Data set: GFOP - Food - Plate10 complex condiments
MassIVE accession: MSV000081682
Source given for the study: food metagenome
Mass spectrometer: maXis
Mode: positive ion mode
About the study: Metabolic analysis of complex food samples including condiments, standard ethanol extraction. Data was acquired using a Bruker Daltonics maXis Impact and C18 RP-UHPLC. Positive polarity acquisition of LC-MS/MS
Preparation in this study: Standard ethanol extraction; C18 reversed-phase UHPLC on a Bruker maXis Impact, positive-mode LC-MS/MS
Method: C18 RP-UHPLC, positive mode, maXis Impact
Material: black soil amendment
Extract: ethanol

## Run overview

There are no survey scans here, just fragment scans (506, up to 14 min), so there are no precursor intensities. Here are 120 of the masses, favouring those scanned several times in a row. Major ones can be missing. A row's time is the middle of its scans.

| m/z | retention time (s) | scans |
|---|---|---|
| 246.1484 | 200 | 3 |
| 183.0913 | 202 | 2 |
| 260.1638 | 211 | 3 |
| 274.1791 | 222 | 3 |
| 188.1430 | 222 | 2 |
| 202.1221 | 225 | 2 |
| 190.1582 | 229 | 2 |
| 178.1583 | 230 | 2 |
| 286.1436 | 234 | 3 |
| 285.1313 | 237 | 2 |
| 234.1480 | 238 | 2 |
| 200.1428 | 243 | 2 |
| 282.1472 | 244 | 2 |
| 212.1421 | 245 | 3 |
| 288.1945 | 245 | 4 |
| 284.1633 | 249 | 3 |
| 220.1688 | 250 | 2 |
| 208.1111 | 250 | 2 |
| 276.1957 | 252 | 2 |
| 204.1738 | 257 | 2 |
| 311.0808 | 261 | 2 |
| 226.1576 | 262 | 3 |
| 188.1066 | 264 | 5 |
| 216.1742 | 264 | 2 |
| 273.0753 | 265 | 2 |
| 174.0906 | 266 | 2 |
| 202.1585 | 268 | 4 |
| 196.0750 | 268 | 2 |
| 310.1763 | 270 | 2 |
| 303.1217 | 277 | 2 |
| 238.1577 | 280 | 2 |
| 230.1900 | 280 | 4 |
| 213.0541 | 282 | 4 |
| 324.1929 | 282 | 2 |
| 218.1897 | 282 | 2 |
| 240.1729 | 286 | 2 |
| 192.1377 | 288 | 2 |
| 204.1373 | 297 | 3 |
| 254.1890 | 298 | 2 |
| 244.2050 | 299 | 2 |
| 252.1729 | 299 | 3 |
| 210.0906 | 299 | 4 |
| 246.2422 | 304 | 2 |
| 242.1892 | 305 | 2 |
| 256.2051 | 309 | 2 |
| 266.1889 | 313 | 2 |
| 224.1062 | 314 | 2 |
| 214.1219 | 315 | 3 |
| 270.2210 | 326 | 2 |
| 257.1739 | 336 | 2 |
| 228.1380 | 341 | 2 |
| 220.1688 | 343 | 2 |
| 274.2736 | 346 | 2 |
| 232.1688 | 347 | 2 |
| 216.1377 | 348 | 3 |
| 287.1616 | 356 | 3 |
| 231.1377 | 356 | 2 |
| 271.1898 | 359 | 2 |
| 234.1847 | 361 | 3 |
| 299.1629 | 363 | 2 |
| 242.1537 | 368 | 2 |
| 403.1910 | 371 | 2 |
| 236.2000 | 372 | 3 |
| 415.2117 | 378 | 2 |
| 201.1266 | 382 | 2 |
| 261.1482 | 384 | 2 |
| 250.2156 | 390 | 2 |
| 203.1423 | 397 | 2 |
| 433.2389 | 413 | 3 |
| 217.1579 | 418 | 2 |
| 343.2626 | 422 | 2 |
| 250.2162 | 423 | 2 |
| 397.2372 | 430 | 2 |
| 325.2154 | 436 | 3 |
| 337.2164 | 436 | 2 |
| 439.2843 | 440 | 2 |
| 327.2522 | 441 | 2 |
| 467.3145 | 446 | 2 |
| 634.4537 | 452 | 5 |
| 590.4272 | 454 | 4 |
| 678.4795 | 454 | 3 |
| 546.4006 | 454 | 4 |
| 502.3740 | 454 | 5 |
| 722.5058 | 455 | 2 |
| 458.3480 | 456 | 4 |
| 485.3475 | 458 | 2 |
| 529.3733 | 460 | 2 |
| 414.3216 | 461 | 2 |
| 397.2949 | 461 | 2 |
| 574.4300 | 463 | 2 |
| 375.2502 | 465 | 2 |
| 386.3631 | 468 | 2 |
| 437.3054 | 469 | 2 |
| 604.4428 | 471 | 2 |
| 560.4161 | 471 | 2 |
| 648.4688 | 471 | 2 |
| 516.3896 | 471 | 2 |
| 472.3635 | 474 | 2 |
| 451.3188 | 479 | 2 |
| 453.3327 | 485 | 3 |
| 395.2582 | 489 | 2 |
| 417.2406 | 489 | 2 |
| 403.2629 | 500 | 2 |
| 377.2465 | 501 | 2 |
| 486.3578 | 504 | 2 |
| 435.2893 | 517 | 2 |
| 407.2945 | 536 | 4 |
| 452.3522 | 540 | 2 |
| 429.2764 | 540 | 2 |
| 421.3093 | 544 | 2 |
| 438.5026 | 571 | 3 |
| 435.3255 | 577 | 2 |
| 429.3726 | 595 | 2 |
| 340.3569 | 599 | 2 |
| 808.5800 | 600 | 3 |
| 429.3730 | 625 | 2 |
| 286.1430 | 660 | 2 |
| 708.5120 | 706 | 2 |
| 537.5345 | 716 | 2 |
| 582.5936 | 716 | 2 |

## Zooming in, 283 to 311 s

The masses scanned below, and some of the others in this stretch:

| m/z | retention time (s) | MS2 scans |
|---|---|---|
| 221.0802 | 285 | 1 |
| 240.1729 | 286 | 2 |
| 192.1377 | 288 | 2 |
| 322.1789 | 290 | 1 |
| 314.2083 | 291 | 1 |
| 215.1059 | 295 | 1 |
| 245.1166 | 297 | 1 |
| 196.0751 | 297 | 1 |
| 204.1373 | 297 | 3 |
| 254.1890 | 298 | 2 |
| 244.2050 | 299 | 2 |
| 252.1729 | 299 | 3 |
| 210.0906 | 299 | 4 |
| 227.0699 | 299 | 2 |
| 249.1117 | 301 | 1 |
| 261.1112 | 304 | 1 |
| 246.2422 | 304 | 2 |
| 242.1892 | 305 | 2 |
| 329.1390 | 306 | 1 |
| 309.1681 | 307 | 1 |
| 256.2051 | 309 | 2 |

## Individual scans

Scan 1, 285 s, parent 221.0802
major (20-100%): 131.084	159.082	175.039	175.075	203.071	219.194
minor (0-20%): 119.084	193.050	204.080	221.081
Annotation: The ion is C12H13O4+. (p = 0.99).
Annotated peaks: 221.081 C12H13O4+ (precursor); 203.071 C12H11O3+ (H2O lost); 193.050 C10H9O4+ (C2H4 lost); 175.075 C11H11O2+ (CH2O2 lost); 175.039 C10H7O3+ (C2H6O lost)

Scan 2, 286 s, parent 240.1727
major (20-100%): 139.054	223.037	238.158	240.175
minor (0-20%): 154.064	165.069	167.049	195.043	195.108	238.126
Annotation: Not annotated.

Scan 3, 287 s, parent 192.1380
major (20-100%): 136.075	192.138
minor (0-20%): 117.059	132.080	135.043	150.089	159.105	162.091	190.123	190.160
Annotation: Likely formula C12H17NO ([M+H]+, ion C12H18NO+).

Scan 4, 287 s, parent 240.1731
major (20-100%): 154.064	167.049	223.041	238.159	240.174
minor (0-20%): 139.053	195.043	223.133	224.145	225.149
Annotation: Not annotated.

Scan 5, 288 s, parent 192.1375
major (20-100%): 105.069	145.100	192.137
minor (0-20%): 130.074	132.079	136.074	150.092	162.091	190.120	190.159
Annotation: The ion is C12H18NO+. This scan alone may not settle the call.

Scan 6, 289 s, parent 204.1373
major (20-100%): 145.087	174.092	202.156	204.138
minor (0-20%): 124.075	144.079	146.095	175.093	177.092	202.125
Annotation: Unassigned.

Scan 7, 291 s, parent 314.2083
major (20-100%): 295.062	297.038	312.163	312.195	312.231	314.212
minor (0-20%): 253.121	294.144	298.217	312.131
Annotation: Unassigned.

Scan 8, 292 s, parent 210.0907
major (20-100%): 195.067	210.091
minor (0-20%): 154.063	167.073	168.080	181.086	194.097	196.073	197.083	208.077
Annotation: Likely formula C14H11NO ([M+H]+, ion C14H12NO+). (p = 0.71).
Candidates for C14H11NO [M+H]+, with the chance of each: 38% 10-Methyl-9(10H)-acridone, Cn1c2ccccc2c(=O)c2ccccc21; 62% something else
Annotated peaks: 210.091 C14H12NO+ (precursor); 197.083 C13H11NO+•; 195.067 C13H9NO+•; 168.080 C12H10N+ (C2H2O lost); 167.073 C12H9N+•

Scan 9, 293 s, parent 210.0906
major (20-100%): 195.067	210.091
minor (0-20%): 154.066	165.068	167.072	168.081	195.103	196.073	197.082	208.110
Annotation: The ion is C14H12NO+. (p = 0.93).
Annotated peaks: 210.091 C14H12NO+ (precursor); 195.067 C13H9NO+•; 168.081 C12H10N+ (C2H2O lost); 167.072 C12H9N+•; 154.066 C11H8N+ (C3H4O lost)

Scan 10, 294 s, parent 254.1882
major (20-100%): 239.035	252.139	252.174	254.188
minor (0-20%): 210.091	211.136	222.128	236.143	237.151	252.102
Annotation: No confident match or formula.

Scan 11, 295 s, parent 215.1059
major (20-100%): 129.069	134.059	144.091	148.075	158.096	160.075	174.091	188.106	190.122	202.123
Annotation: Low-mass fragments fit 158.096 C11H12N+.

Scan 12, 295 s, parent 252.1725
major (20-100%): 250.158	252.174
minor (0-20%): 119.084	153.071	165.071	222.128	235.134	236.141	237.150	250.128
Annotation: Not annotated.

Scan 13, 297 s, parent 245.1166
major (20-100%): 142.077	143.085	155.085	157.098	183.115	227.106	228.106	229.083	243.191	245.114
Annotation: The ion is C15H17O3+.

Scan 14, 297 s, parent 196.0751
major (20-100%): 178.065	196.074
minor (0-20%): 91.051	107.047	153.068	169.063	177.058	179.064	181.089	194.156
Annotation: Likely formula C13H9NO ([M+H]+, ion C13H10NO+).

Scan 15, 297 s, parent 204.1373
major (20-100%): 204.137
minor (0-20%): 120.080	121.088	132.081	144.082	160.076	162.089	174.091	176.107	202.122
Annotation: Best ion formula, uncertain: C13H18NO+. This spectrum alone may not be enough to confirm it.

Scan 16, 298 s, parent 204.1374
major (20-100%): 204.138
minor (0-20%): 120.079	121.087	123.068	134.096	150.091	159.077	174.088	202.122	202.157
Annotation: Best ion formula, uncertain: C13H18NO+. This spectrum alone may not be enough to confirm it.

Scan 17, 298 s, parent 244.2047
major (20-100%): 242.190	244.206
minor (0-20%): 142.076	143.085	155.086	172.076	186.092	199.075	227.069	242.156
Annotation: Low-mass fragments fit 143.085 C11H11+.

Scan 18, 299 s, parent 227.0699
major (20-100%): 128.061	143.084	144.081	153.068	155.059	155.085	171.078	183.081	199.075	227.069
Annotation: The ion is C14H11O3+.

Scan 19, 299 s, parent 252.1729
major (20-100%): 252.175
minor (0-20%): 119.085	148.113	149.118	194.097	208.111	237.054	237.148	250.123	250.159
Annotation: Low-mass fragments fit 148.113 C10H14N+, 119.085 C9H11+.

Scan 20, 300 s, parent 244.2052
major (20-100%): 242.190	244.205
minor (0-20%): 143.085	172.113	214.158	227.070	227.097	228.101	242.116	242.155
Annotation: Low-mass fragments fit 172.113 C12H14N+, 143.085 C11H11+. Tentative formulas, best first: C17H26N+ 0.43.

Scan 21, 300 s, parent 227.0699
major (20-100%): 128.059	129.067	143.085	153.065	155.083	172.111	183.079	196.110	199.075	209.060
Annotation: Mass differences fit H2O to 209.060, CO to 199.075.

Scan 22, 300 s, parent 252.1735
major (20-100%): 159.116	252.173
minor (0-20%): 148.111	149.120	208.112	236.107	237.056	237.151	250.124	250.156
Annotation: Low-mass fragments fit 148.111 C10H14N+.

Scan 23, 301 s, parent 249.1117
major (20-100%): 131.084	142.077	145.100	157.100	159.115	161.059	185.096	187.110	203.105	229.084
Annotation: The ion is C14H17O4+.

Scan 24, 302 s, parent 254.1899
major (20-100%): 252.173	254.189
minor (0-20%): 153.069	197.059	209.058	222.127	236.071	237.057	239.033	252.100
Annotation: Best ion formula, uncertain: C18H24N+.

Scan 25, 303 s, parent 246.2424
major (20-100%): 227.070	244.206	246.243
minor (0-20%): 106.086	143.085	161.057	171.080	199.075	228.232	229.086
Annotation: The ion is C14H32NO2+. This scan alone may not settle the call. Much of the strong signal is not assigned to this ion.

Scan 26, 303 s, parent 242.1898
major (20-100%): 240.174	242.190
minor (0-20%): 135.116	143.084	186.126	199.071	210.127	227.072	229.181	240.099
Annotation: Best ion formula, uncertain: C17H24N+.

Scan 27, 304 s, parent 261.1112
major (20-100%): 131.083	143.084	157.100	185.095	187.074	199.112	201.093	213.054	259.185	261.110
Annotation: Best ion formula, uncertain: C15H17O4+.

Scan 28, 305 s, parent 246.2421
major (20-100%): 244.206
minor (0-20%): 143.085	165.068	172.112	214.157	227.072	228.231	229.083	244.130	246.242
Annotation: Best ion formula, uncertain: C14H32NO2+. This scan alone may not settle the call. Much of the strong signal is not assigned to this ion.

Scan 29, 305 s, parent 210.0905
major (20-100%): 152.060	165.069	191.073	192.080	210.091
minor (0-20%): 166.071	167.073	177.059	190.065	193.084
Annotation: Likely formula C14H11NO ([M+H]+, ion C14H12NO+). (p = 0.99).
Annotated peaks: 210.091 C14H12NO+ (precursor); 192.080 C14H10N+ (H2O lost); 191.073 C14H9N+•; 165.069 C13H9+ (CH3NO lost)

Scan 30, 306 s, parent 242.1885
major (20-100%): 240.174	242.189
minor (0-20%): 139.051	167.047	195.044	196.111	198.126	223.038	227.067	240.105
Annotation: Best ion formula, uncertain: C15H25NNa+. This ion alone may not settle the call.

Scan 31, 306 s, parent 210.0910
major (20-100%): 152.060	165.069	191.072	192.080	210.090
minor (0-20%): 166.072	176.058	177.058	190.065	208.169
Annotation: Likely formula C14H11NO ([M+H]+, ion C14H12NO+). (p = 0.97).
Annotated peaks: 210.090 C14H12NO+ (precursor); 192.080 C14H10N+ (H2O lost); 191.072 C14H9N+•; 177.058 C13H7N+•; 165.069 C13H9+ (CH3NO lost)

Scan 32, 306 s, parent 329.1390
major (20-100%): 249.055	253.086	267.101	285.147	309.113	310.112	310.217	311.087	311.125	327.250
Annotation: Best ion formula, uncertain: C19H21O5+.

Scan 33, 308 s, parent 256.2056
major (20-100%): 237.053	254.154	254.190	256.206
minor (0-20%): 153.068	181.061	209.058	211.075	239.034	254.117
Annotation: Not annotated.

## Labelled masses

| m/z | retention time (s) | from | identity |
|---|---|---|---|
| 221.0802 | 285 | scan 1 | C12H13O4+ |
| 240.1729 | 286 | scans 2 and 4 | unknown |
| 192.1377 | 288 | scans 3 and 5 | probably C12H17NO [M+H]+ |
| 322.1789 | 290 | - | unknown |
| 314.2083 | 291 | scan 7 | unknown |
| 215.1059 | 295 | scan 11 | unknown |
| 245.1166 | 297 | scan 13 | probably C15H17O3+ |
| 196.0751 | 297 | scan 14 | probably C13H9NO [M+H]+ |
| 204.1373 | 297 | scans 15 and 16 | tentatively C13H18NO+ |
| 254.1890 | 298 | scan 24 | tentatively C18H24N+ |
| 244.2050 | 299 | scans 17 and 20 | unknown |
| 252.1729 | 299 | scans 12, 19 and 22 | unknown |
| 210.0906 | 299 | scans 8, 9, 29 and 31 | probably C14H11NO [M+H]+ |
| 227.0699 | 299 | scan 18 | probably C14H11O3+ |
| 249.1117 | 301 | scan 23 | probably C14H17O4+ |
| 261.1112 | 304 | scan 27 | tentatively C15H17O4+ |
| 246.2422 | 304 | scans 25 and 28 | probably C14H32NO2+ (the spectrum may be mixed) |
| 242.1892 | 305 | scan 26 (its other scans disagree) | tentatively C17H24N+ |
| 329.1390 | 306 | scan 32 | tentatively C19H21O5+ |
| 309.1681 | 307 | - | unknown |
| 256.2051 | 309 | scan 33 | unknown |